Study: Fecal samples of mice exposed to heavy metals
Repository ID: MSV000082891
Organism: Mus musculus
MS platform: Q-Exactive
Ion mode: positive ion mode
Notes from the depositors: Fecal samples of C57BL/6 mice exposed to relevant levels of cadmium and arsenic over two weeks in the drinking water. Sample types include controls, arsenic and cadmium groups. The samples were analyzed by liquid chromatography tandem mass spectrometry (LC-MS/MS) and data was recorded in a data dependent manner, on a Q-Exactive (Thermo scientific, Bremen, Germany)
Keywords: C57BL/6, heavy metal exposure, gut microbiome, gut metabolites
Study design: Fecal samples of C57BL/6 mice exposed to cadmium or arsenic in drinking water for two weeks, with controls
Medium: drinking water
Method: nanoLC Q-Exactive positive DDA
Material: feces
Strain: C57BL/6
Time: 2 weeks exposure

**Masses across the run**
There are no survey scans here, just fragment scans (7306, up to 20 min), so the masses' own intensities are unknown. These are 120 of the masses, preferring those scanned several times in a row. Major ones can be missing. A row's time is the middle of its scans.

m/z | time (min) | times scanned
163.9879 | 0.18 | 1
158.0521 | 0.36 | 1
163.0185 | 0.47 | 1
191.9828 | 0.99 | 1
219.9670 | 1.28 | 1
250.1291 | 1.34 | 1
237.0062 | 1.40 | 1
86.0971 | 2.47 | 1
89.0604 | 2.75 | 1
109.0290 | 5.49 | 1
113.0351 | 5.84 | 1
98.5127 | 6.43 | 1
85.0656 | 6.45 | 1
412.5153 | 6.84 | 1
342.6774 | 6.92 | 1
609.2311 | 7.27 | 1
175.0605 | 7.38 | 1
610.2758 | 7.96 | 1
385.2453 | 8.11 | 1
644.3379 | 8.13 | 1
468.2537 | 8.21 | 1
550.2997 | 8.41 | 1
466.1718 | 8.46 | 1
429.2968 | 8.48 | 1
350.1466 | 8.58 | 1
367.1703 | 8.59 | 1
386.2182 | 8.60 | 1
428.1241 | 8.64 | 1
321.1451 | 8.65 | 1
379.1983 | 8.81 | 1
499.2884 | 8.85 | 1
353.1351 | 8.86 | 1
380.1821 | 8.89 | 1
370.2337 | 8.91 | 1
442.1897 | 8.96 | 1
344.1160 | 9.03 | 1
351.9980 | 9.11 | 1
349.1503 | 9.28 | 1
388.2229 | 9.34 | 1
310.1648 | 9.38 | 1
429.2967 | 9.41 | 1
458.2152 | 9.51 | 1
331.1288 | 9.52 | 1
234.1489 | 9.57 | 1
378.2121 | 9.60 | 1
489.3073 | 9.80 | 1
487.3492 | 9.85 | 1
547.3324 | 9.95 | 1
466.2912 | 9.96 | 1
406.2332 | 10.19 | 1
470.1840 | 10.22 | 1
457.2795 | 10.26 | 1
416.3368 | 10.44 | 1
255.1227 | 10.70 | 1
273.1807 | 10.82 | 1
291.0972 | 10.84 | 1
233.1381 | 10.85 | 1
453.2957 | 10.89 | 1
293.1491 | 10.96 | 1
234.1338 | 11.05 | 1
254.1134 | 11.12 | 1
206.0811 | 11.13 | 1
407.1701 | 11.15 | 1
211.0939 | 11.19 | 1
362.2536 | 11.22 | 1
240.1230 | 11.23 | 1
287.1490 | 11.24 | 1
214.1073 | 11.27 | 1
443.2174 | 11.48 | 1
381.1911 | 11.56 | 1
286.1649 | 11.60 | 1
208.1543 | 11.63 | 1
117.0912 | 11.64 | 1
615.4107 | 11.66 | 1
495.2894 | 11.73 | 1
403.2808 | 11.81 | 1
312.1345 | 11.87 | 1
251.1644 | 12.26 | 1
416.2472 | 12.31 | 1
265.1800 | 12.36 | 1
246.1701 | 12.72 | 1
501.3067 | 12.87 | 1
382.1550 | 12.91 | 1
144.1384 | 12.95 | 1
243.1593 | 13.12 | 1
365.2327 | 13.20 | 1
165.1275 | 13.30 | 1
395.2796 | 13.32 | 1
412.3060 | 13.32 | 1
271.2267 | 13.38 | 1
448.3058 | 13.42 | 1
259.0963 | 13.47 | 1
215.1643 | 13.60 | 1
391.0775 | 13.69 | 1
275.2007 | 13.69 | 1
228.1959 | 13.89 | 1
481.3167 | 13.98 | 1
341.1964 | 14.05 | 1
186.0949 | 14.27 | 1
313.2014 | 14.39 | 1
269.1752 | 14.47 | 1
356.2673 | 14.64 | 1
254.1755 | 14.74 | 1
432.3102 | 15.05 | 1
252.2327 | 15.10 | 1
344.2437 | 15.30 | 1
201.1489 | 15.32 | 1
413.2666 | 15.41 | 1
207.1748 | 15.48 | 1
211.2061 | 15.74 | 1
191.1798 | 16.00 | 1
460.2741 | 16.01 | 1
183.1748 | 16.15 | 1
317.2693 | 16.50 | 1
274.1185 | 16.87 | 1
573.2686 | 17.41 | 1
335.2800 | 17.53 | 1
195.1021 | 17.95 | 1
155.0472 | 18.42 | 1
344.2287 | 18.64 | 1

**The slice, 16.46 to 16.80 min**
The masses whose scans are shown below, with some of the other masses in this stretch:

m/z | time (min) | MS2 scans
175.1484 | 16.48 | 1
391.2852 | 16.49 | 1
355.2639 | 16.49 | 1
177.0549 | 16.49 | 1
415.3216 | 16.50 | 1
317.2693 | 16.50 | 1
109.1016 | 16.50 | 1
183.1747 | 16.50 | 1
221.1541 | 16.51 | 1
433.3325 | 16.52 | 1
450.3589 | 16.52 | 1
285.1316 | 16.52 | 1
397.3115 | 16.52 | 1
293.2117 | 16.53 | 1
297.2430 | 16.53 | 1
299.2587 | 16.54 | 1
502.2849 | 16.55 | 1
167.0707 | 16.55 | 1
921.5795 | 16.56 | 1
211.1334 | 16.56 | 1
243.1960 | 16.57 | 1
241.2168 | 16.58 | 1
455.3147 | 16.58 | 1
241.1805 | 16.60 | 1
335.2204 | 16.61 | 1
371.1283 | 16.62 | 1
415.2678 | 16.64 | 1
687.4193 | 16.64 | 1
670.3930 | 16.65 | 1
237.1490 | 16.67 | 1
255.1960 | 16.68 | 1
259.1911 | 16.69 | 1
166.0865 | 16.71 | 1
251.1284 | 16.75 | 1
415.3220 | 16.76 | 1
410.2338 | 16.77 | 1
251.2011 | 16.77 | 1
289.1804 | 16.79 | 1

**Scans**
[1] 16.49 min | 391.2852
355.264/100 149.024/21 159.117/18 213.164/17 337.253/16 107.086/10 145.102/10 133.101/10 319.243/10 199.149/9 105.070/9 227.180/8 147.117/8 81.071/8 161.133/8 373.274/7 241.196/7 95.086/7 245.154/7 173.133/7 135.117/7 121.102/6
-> [M+H-H2O]+ of cholic acid (C24H40O5); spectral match. C1C(O)C2C(CC(O)C3(C)C(C(C)CCC(=O)O)CCC23)C2(C)CCC(O)CC12 The isomer Muricholic acid (CC(CCC(=O)O)C1CCC2C3C(O)C(O)C4CC(O)CCC4(C)C3CCC12C) fits about as well.
Peak assignments:
- m/z 373.274 C24H37O3+ loss of H2O
- m/z 355.264 C24H35O2+ loss of 2 H2O
- m/z 337.253 C24H33O+ loss of 3 H2O
- m/z 319.243 C24H31+
- m/z 245.154 C16H21O2+
- m/z 241.196 C18H25+
- m/z 227.180 C17H23+
- m/z 213.164 C16H21+
- m/z 199.149 C15H19+
- m/z 173.133 C13H17+
- m/z 161.133 C12H17+
- m/z 159.117 C12H15+
- m/z 149.024 C8H5O3+
- m/z 147.117 C11H15+
- m/z 145.102 C11H13+
- m/z 135.117 C10H15+
- m/z 133.101 C10H13+
- m/z 121.102 C9H13+
- m/z 107.086 C8H11+
- m/z 105.070 C8H9+
- m/z 95.086 C7H11+
- m/z 81.071 C6H9+

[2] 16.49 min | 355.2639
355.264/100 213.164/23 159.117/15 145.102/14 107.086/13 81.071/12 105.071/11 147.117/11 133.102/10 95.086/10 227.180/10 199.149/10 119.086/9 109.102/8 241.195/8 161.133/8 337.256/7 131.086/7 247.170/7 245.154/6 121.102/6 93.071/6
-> Composition C24H35O2+; not identified further. Confidence 1.00. Likely class: Steroids and steroid derivatives.
Peak assignments:
- m/z 355.264 precursor
- m/z 337.256 C24H33O+ loss of H2O
- m/z 247.170 C16H23O2+
- m/z 245.154 C16H21O2+
- m/z 241.195 C18H25+
- m/z 227.180 C17H23+
- m/z 213.164 C16H21+
- m/z 199.149 C15H19+
- m/z 161.133 C12H17+
- m/z 159.117 C12H15+
- m/z 147.117 C11H15+
- m/z 145.102 C11H13+
- m/z 133.102 C10H13+
- m/z 131.086 C10H11+
- m/z 121.102 C9H13+
- m/z 119.086 C9H11+
- m/z 109.102 C8H13+
- m/z 107.086 C8H11+
- m/z 105.071 C8H9+
- m/z 95.086 C7H11+
- m/z 93.071 C7H9+
- m/z 81.071 C6H9+

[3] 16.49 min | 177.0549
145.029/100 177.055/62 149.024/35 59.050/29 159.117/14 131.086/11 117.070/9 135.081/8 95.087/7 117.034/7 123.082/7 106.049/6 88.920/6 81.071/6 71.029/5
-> Ion C10H9O3+, likely [M+H]+ of C10H8O3; structure open. Confidence 0.93.
Peak assignments:
- m/z 177.055 precursor
- m/z 149.024 C8H5O3+ loss of C2H4
- m/z 145.029 C9H5O2+ loss of CH4O
- m/z 117.034 C8H5O+ loss of C2H4O2

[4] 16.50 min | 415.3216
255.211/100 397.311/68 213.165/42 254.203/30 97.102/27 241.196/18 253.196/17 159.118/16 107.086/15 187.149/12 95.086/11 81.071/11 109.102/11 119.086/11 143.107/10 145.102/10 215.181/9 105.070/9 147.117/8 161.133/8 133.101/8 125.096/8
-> Composition C27H43O3+; not identified further. Confidence 1.00. Likely class: Steroids and steroid derivatives.
Peak assignments:
- m/z 397.311 C27H41O2+ loss of H2O
- m/z 255.211 C19H27+
- m/z 254.203 C19H26+•
- m/z 253.196 C19H25+
- m/z 241.196 C18H25+
- m/z 215.181 C16H23+
- m/z 213.165 C16H21+
- m/z 187.149 C14H19+
- m/z 161.133 C12H17+
- m/z 159.118 C12H15+
- m/z 147.117 C11H15+
- m/z 145.102 C11H13+
- m/z 143.107 C8H15O2+
- m/z 133.101 C10H13+
- m/z 125.096 C8H13O+
- m/z 119.086 C9H11+
- m/z 109.102 C8H13+
- m/z 107.086 C8H11+
- m/z 105.070 C8H9+
- m/z 97.102 C7H13+
- m/z 95.086 C7H11+
- m/z 81.071 C6H9+

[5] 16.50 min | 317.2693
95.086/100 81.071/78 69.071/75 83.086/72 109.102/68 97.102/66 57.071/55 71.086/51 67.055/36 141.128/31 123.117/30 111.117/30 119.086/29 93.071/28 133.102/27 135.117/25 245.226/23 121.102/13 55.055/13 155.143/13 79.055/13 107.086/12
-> Formula C18H36O4, ion [M+H]+. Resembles 9,10-Dihydroxystearic acid (CCCCCCCCC(O)C(O)CCCCCCCC(=O)O) but not peak for peak; possibly an isomer. Branching and double-bond position are not determined by this spectrum.
Peak assignments:
- m/z 109.102 C8H13+
- m/z 97.102 C7H13+
- m/z 95.086 C7H11+
- m/z 83.086 C6H11+
- m/z 81.071 C6H9+
- m/z 71.086 C5H11+
- m/z 69.071 C5H9+
- m/z 67.055 C5H7+
- m/z 57.071 C4H9+
- m/z 55.055 C4H7+

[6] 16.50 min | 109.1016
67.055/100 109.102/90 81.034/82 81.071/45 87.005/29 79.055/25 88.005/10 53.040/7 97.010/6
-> Composition C8H13+; not identified further. Confidence 0.97.
Peak assignments:
- m/z 109.102 precursor
- m/z 81.071 C6H9+ loss of C2H4
- m/z 79.055 C6H7+ loss of C2H6
- m/z 67.055 C5H7+ loss of C3H6
- m/z 53.040 C4H5+ loss of C4H8

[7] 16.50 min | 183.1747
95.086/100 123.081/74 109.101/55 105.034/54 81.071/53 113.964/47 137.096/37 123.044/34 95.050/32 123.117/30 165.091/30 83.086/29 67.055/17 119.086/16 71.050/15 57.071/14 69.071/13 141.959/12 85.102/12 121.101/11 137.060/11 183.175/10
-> Ion C12H23O+, likely [M+H]+ of C12H22O; structure open. Confidence 0.97.
Peak assignments:
- m/z 183.175 precursor
- m/z 123.117 C9H15+ loss of C3H8O
- m/z 121.101 C9H13+
- m/z 109.101 C8H13+ loss of C4H10O
- m/z 95.086 C7H11+ loss of C5H12O
- m/z 85.102 C6H13+ loss of C6H10O
- m/z 83.086 C6H11+
- m/z 81.071 C6H9+
- m/z 71.050 C4H7O+
- m/z 69.071 C5H9+
- m/z 67.055 C5H7+
- m/z 57.071 C4H9+

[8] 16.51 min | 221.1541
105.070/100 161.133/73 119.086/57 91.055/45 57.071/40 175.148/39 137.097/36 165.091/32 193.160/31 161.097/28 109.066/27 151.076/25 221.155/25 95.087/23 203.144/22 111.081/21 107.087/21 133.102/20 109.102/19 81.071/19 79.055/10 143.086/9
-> Composition C14H21O2+; not identified further. Confidence 1.00.
Peak assignments:
- m/z 221.155 precursor
- m/z 203.144 C14H19O+ loss of H2O
- m/z 193.160 C13H21O+ loss of CO
- m/z 175.148 C13H19+ loss of CH2O2
- m/z 165.091 C10H13O2+ loss of C4H8
- m/z 161.133 C12H17+ loss of C2H4O2
- m/z 161.097 C11H13O+ loss of C3H8O
- m/z 151.076 C9H11O2+ loss of C5H10
- m/z 143.086 C11H11+
- m/z 137.097 C9H13O+ loss of C5H8O
- m/z 133.102 C10H13+ loss of C4H8O2
- m/z 119.086 C9H11+
- m/z 111.081 C7H11O+
- m/z 109.102 C8H13+
- m/z 109.066 C7H9O+
- m/z 107.087 C8H11+
- m/z 105.070 C8H9+
- m/z 95.087 C7H11+
- m/z 91.055 C7H7+
- m/z 81.071 C6H9+
- m/z 79.055 C6H7+
- m/z 57.071 C4H9+

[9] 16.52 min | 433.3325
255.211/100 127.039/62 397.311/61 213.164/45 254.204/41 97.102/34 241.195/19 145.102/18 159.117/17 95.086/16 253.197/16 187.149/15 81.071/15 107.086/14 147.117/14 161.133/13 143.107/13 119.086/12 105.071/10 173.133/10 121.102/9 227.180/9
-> Composition C27H45O4+; not identified further. Confidence 1.00.
Peak assignments:
- m/z 397.311 C27H41O2+ loss of 2 H2O
- m/z 255.211 C19H27+
- m/z 254.204 C19H26+•
- m/z 241.195 C18H25+
- m/z 227.180 C17H23+
- m/z 213.164 C16H21+
- m/z 187.149 C14H19+
- m/z 173.133 C13H17+
- m/z 161.133 C12H17+
- m/z 159.117 C12H15+
- m/z 147.117 C11H15+
- m/z 145.102 C11H13+
- m/z 143.107 C8H15O2+
- m/z 127.039 C6H7O3+
- m/z 121.102 C9H13+
- m/z 119.086 C9H11+
- m/z 107.086 C8H11+
- m/z 105.071 C8H9+
- m/z 97.102 C7H13+
- m/z 95.086 C7H11+
- m/z 81.071 C6H9+

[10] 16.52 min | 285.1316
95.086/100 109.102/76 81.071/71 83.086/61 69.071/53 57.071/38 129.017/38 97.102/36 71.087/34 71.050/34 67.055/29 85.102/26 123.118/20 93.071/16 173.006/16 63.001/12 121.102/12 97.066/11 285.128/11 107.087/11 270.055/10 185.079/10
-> Ion C12H22NaO6+, likely [M+Na]+ of C12H22O6; structure open. Confidence 0.92.
Peak assignments:
- m/z 185.079 C7H14NaO4+
- m/z 173.006 C4H6NaO6+
- m/z 129.017 C3H6NaO4+
- m/z 123.118 C9H15+
- m/z 121.102 C9H13+
- m/z 109.102 C8H13+
- m/z 107.087 C8H11+
- m/z 97.102 C7H13+
- m/z 97.066 C6H9O+
- m/z 95.086 C7H11+
- m/z 93.071 C7H9+
- m/z 85.102 C6H13+
- m/z 83.086 C6H11+
- m/z 81.071 C6H9+
- m/z 71.087 C5H11+
- m/z 71.050 C4H7O+
- m/z 69.071 C5H9+
- m/z 67.055 C5H7+
- m/z 57.071 C4H9+

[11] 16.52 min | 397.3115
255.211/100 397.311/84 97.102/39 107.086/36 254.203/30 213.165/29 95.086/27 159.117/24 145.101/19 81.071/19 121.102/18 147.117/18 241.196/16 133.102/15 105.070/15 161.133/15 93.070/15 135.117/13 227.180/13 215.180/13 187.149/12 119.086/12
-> Composition C27H41O2+; not identified further. Confidence 1.00. Likely class: Steroids and steroid derivatives. May be an in-source fragment.
Peak assignments:
- m/z 397.311 precursor
- m/z 255.211 C19H27+
- m/z 254.203 C19H26+•
- m/z 241.196 C18H25+
- m/z 227.180 C17H23+
- m/z 215.180 C16H23+
- m/z 213.165 C16H21+
- m/z 187.149 C14H19+
- m/z 161.133 C12H17+
- m/z 159.117 C12H15+
- m/z 147.117 C11H15+
- m/z 145.101 C11H13+
- m/z 135.117 C10H15+
- m/z 133.102 C10H13+
- m/z 121.102 C9H13+
- m/z 119.086 C9H11+
- m/z 107.086 C8H11+
- m/z 105.070 C8H9+
- m/z 97.102 C7H13+
- m/z 95.086 C7H11+
- m/z 93.070 C7H9+
- m/z 81.071 C6H9+

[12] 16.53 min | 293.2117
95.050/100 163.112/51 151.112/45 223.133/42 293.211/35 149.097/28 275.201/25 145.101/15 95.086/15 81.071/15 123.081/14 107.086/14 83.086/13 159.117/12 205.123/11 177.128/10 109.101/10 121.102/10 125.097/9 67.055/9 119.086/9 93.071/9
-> Composition C18H29O3+; not identified further. Confidence 1.00.
Peak assignments:
- m/z 293.211 precursor
- m/z 275.201 C18H27O2+ loss of H2O
- m/z 223.133 C13H19O3+ loss of C5H10
- m/z 205.123 C13H17O2+ loss of C5H12O
- m/z 177.128 C12H17O+
- m/z 163.112 C11H15O+
- m/z 159.117 C12H15+
- m/z 151.112 C10H15O+
- m/z 149.097 C10H13O+
- m/z 145.101 C11H13+
- m/z 125.097 C8H13O+
- m/z 123.081 C8H11O+
- m/z 121.102 C9H13+
- m/z 119.086 C9H11+
- m/z 109.101 C8H13+
- m/z 107.086 C8H11+
- m/z 95.086 C7H11+
- m/z 95.050 C6H7O+
- m/z 93.071 C7H9+
- m/z 83.086 C6H11+
- m/z 81.071 C6H9+
- m/z 67.055 C5H7+

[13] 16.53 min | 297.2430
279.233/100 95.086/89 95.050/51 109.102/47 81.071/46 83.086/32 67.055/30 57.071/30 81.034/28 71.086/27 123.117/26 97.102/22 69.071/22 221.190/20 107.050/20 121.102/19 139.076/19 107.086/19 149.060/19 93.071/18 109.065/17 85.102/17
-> Composition C18H33O3+; not identified further. Confidence 1.00.
Peak assignments:
- m/z 279.233 C18H31O2+ loss of H2O
- m/z 221.190 C15H25O+ loss of C3H8O2
- m/z 139.076 C8H11O2+
- m/z 123.117 C9H15+
- m/z 121.102 C9H13+
- m/z 109.102 C8H13+
- m/z 109.065 C7H9O+
- m/z 107.086 C8H11+
- m/z 107.050 C7H7O+
- m/z 97.102 C7H13+
- m/z 95.086 C7H11+
- m/z 95.050 C6H7O+
- m/z 93.071 C7H9+
- m/z 85.102 C6H13+
- m/z 83.086 C6H11+
- m/z 81.071 C6H9+
- m/z 81.034 C5H5O+
- m/z 71.086 C5H11+
- m/z 69.071 C5H9+
- m/z 67.055 C5H7+
- m/z 57.071 C4H9+

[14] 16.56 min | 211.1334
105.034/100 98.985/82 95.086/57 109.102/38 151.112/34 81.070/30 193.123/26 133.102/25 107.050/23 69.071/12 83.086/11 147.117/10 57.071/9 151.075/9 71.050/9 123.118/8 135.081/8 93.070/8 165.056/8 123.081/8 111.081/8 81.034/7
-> Ion C12H19O3+, likely [M+H]+ of C12H18O3; structure open. Confidence 0.75.
Peak assignments:
- m/z 193.123 C12H17O2+ loss of H2O
- m/z 151.112 C10H15O+ loss of C2H4O2
- m/z 151.075 C9H11O2+ loss of C3H8O
- m/z 147.117 C11H15+ loss of CH2O2 + H2O
- m/z 135.081 C9H11O+ loss of C3H8O2
- m/z 133.102 C10H13+ loss of C2H6O3
- m/z 123.118 C9H15+ loss of C3H4O3
- m/z 123.081 C8H11O+ loss of C4H8O2
- m/z 111.081 C7H11O+
- m/z 109.102 C8H13+
- m/z 107.050 C7H7O+
- m/z 105.034 C7H5O+
- m/z 95.086 C7H11+
- m/z 93.070 C7H9+
- m/z 83.086 C6H11+
- m/z 81.070 C6H9+
- m/z 81.034 C5H5O+
- m/z 71.050 C4H7O+
- m/z 69.071 C5H9+
- m/z 57.071 C4H9+

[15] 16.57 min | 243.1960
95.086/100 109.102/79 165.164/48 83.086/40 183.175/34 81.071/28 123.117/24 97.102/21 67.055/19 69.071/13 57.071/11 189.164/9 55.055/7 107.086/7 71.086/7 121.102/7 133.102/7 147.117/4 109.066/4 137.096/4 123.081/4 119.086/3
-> Composition C14H27O3+; not identified further. Confidence 1.00.
Peak assignments:
- m/z 189.164 C14H21+ loss of 3 H2O
- m/z 183.175 C12H23O+ loss of C2H4O2
- m/z 165.164 C12H21+ loss of C2H6O3
- m/z 133.102 C10H13+
- m/z 123.117 C9H15+
- m/z 121.102 C9H13+
- m/z 109.102 C8H13+
- m/z 107.086 C8H11+
- m/z 97.102 C7H13+
- m/z 95.086 C7H11+
- m/z 83.086 C6H11+
- m/z 81.071 C6H9+
- m/z 71.086 C5H11+
- m/z 69.071 C5H9+
- m/z 67.055 C5H7+
- m/z 57.071 C4H9+
- m/z 55.055 C4H7+
Chance of each structure for C14H26O3 [M+H]+:
- [(Z)-12-hydroxydodec-9-enyl] acetate, CC(=O)OCCCCCCCCC=CCCO (0.15)
- other (0.85)

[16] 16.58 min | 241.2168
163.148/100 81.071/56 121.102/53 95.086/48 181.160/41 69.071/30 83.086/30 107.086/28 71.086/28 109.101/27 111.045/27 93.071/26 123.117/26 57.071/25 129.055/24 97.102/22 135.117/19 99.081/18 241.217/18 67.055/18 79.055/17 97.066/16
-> Composition C15H29O2+; not identified further. Confidence 1.00. Likely class: Fatty Acyls.
Peak assignments:
- m/z 241.217 precursor
- m/z 181.160 C12H21O+ loss of C3H8O
- m/z 163.148 C12H19+
- m/z 123.117 C9H15+
- m/z 121.102 C9H13+
- m/z 109.101 C8H13+
- m/z 107.086 C8H11+
- m/z 99.081 C6H11O+
- m/z 97.102 C7H13+
- m/z 97.066 C6H9O+
- m/z 95.086 C7H11+
- m/z 93.071 C7H9+
- m/z 83.086 C6H11+
- m/z 81.071 C6H9+
- m/z 79.055 C6H7+
- m/z 71.086 C5H11+
- m/z 69.071 C5H9+
- m/z 67.055 C5H7+
- m/z 57.071 C4H9+

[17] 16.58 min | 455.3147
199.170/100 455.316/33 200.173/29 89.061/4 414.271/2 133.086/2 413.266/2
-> Tentative formulas, best first: C29H43O4+, score 0.26.

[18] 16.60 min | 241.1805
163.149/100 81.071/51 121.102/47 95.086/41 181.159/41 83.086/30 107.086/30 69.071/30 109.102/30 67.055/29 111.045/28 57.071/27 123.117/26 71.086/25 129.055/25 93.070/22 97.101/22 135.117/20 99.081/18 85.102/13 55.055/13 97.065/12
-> Composition C14H25O3+; not identified further. Confidence 0.97.
Peak assignments:
- m/z 181.159 C12H21O+ loss of C2H4O2
- m/z 163.149 C12H19+ loss of C2H6O3
- m/z 135.117 C10H15+
- m/z 129.055 C6H9O3+
- m/z 123.117 C9H15+
- m/z 121.102 C9H13+
- m/z 111.045 C6H7O2+
- m/z 109.102 C8H13+
- m/z 107.086 C8H11+
- m/z 99.081 C6H11O+
- m/z 97.101 C7H13+
- m/z 97.065 C6H9O+
- m/z 95.086 C7H11+
- m/z 93.070 C7H9+
- m/z 85.102 C6H13+
- m/z 83.086 C6H11+
- m/z 81.071 C6H9+
- m/z 71.086 C5H11+
- m/z 69.071 C5H9+
- m/z 67.055 C5H7+
- m/z 57.071 C4H9+
- m/z 55.055 C4H7+

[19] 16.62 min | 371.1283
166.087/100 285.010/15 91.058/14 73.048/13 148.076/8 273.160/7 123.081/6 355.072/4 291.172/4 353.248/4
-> Tentative formulas, best first: C16H23N2O6S+, score 0.21.

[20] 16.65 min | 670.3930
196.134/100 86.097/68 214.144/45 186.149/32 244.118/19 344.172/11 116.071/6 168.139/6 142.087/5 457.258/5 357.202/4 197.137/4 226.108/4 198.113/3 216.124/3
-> Ion C33H56N3O11+, likely [M+H]+ of C33H55N3O11; structure open. Confidence 0.93. Likely class: Peptidomimetics.
Peak assignments:
- m/z 457.258 C22H37N2O8+
- m/z 357.202 C17H29N2O6+
- m/z 344.172 C16H26NO7+
- m/z 244.118 C11H18NO5+
- m/z 214.144 C11H20NO3+
- m/z 196.134 C11H18NO2+
- m/z 186.149 C10H20NO2+
- m/z 168.139 C10H18NO+
- m/z 142.087 C7H12NO2+
- m/z 116.071 C5H10NO2+
- m/z 86.097 C5H12N+
Chance of each structure for C33H55N3O11 [M+H]+:
- CC(C)C1OC(=O)C(C(C)C)N(C)C(=O)C(C(C)C)OC(=O)C(C(C)C(=O)O)N(C)C(=O)C(C(C)C)OC(=O)C(C(C)C)N(C)C1=O (in silico) (0.18)
- other (0.82)

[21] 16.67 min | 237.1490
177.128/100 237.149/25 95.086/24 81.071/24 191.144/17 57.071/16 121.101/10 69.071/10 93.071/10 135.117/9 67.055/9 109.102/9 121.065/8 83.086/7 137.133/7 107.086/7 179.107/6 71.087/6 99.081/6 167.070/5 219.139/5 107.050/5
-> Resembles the [M+H-H2O]+ spectrum of 5-(6-Methyl-6-hydroxyheptyl)furan-2(5H)-one (CC(C)(O)CCCCCC1C=CC(=O)O1, m/z 195.1380); the precursor differs by +C2H2O. Ion formula C14H21O3+. The link is tentative.
Peak assignments:
- m/z 237.149 precursor
- m/z 219.139 C14H19O2+ loss of H2O
- m/z 191.144 C13H19O+ loss of CH2O2
- m/z 177.128 C12H17O+ loss of C2H4O2
- m/z 135.117 C10H15+
- m/z 121.101 C9H13+
- m/z 121.065 C8H9O+
- m/z 109.102 C8H13+
- m/z 107.086 C8H11+
- m/z 107.050 C7H7O+
- m/z 99.081 C6H11O+
- m/z 95.086 C7H11+
- m/z 93.071 C7H9+
- m/z 83.086 C6H11+
- m/z 81.071 C6H9+
- m/z 69.071 C5H9+
- m/z 67.055 C5H7+
- m/z 57.071 C4H9+

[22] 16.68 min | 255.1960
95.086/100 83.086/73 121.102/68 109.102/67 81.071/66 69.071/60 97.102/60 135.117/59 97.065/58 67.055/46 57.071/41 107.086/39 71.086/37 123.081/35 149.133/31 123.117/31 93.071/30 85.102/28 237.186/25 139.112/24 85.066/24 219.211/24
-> Composition C15H27O3+; not identified further. Confidence 1.00.
Peak assignments:
- m/z 237.186 C15H25O2+ loss of H2O
- m/z 149.133 C11H17+
- m/z 139.112 C9H15O+
- m/z 135.117 C10H15+
- m/z 123.117 C9H15+
- m/z 123.081 C8H11O+
- m/z 121.102 C9H13+
- m/z 109.102 C8H13+
- m/z 107.086 C8H11+
- m/z 97.102 C7H13+
- m/z 97.065 C6H9O+
- m/z 95.086 C7H11+
- m/z 93.071 C7H9+
- m/z 85.102 C6H13+
- m/z 85.066 C5H9O+
- m/z 83.086 C6H11+
- m/z 81.071 C6H9+
- m/z 71.086 C5H11+
- m/z 69.071 C5H9+
- m/z 67.055 C5H7+
- m/z 57.071 C4H9+

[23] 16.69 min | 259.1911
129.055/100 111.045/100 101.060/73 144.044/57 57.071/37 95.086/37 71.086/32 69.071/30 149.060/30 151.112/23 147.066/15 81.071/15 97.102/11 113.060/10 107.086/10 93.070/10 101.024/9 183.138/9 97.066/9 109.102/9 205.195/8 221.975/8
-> Ion C14H27O4+, likely [M+H]+ of C14H26O4; structure open. Confidence 1.00.
Peak assignments:
- m/z 183.138 C11H19O2+ loss of C3H8O2
- m/z 147.066 C6H11O4+
- m/z 129.055 C6H9O3+
- m/z 113.060 C6H9O2+
- m/z 111.045 C6H7O2+
- m/z 109.102 C8H13+
- m/z 107.086 C8H11+
- m/z 101.060 C5H9O2+
- m/z 101.024 C4H5O3+
- m/z 97.102 C7H13+
- m/z 97.066 C6H9O+
- m/z 95.086 C7H11+
- m/z 93.070 C7H9+
- m/z 81.071 C6H9+
- m/z 71.086 C5H11+
- m/z 69.071 C5H9+
- m/z 57.071 C4H9+
Chance of each structure for C14H26O4 [M+H]+:
- Diisobutyl adipate, CC(C)COC(=O)CCCCC(=O)OCC(C)C (0.17)
- 6-octan-3-yloxy-6-oxohexanoic acid, CCCCCC(CC)OC(=O)CCCCC(=O)O (0.06)
- Mono(2-ethylhexyl) adipate, CCCCC(CC)COC(=O)CCCCC(=O)O (0.05)
- dibutyladipate, CCCCOC(=O)CCCCC(=O)OCCCC (0.03)
- 6-octoxy-6-oxohexanoic acid, CCCCCCCCOC(=O)CCCCC(=O)O (0.03)
- other (0.66)

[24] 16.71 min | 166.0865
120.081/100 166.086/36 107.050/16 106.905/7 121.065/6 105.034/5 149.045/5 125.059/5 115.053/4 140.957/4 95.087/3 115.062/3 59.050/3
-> Composition C9H12NO2+; not identified further. Confidence 1.00.
Peak assignments:
- m/z 166.086 precursor
- m/z 125.059 C7H9O2+ loss of C2H3N
- m/z 121.065 C8H9O+ loss of CH3NO
- m/z 120.081 C8H10N+ loss of CH2O2
- m/z 107.050 C7H7O+ loss of C2H5NO
- m/z 105.034 C7H5O+ loss of C2H7NO

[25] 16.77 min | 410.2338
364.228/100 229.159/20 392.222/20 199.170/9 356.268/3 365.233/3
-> Ion C25H32NO4+, likely [M+H]+ of C25H31NO4; structure open. Confidence 0.90.
Peak assignments:
- m/z 392.222 C25H30NO3+ loss of H2O
- m/z 364.228 C24H30NO2+ loss of CH2O2
- m/z 229.159 C16H21O+
- m/z 199.170 C12H23O2+

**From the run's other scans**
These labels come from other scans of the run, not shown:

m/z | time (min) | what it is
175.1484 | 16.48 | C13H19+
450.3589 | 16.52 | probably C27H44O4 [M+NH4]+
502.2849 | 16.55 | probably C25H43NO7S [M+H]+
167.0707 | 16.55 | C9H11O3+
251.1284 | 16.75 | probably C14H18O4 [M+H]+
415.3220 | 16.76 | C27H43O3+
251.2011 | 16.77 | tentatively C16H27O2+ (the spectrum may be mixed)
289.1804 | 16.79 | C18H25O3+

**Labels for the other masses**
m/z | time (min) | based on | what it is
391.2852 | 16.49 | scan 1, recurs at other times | putatively cholic acid or an isomer, C24H40O5 [M+H-H2O]+ (perhaps background, or a peak's tail)
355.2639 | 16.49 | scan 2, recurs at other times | C24H35O2+ (perhaps background, or a peak's tail)
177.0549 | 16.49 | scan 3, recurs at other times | probably C10H8O3 [M+H]+ (perhaps background, or a peak's tail)
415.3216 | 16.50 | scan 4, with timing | probably [M+H-H2O]+ of the molecule that gives 450.3589 (C27H44O4)
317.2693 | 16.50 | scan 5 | tentatively 9,10-Dihydroxystearic acid or an isomer, C18H36O4 [M+H]+
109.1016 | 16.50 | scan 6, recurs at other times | C8H13+ (perhaps background, or a peak's tail)
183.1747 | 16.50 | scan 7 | probably C12H22O [M+H]+
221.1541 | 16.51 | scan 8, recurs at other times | C14H21O2+ (perhaps background, or a peak's tail)
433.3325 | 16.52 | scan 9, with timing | probably [M+H]+ of the molecule that gives 450.3589 (C27H44O4)
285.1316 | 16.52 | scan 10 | probably C12H22O6 [M+Na]+
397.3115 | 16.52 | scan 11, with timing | probably [M+H-2H2O]+ of the molecule that gives 450.3589 (C27H44O4)
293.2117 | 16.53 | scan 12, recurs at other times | C18H29O3+ (perhaps background, or a peak's tail)
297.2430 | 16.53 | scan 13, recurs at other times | C18H33O3+ (perhaps background, or a peak's tail)
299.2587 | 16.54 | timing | probably [M+H-H2O]+ of the molecule that gives 317.2693 (tentatively 9,10-Dihydroxystearic acid or an isomer)
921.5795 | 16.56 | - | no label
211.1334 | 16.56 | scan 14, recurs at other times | probably C12H18O3 [M+H]+ (perhaps background, or a peak's tail)
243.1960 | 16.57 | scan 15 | C14H27O3+
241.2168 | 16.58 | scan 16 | C15H29O2+
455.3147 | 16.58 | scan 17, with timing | probably [M+Na]+ of the molecule that gives 450.3589 (C27H44O4)
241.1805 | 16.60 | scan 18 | C14H25O3+
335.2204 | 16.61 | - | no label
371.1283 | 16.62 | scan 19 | no label
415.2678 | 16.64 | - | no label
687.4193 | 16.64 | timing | probably [M+NH4]+ of the molecule that gives 670.3930 (C33H55N3O11)
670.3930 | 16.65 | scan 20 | probably C33H55N3O11 [M+H]+
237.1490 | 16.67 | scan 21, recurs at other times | C14H21O3+ (perhaps background, or a peak's tail)
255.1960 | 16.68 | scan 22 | C15H27O3+
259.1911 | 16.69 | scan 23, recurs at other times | probably C14H26O4 [M+H]+ (perhaps background, or a peak's tail)
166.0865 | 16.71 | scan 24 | C9H12NO2+
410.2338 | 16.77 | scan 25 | probably C25H31NO4 [M+H]+

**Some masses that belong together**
- At 16.50 min, 2 masses probably come from one molecule, tentatively 9,10-Dihydroxystearic acid or an isomer (C18H36O4): 317.2693 [M+H]+ and 299.2587 [M+H-H2O]+.
- At 16.52 min, 5 masses probably come from one molecule, C27H44O4: 450.3589 [M+NH4]+, 433.3325 [M+H]+, 455.3147 [M+Na]+, 415.3216 [M+H-H2O]+ and 397.3115 [M+H-2H2O]+.
- At 16.65 min, 2 masses probably come from one molecule, C33H55N3O11: 670.3930 [M+H]+ and 687.4193 [M+NH4]+.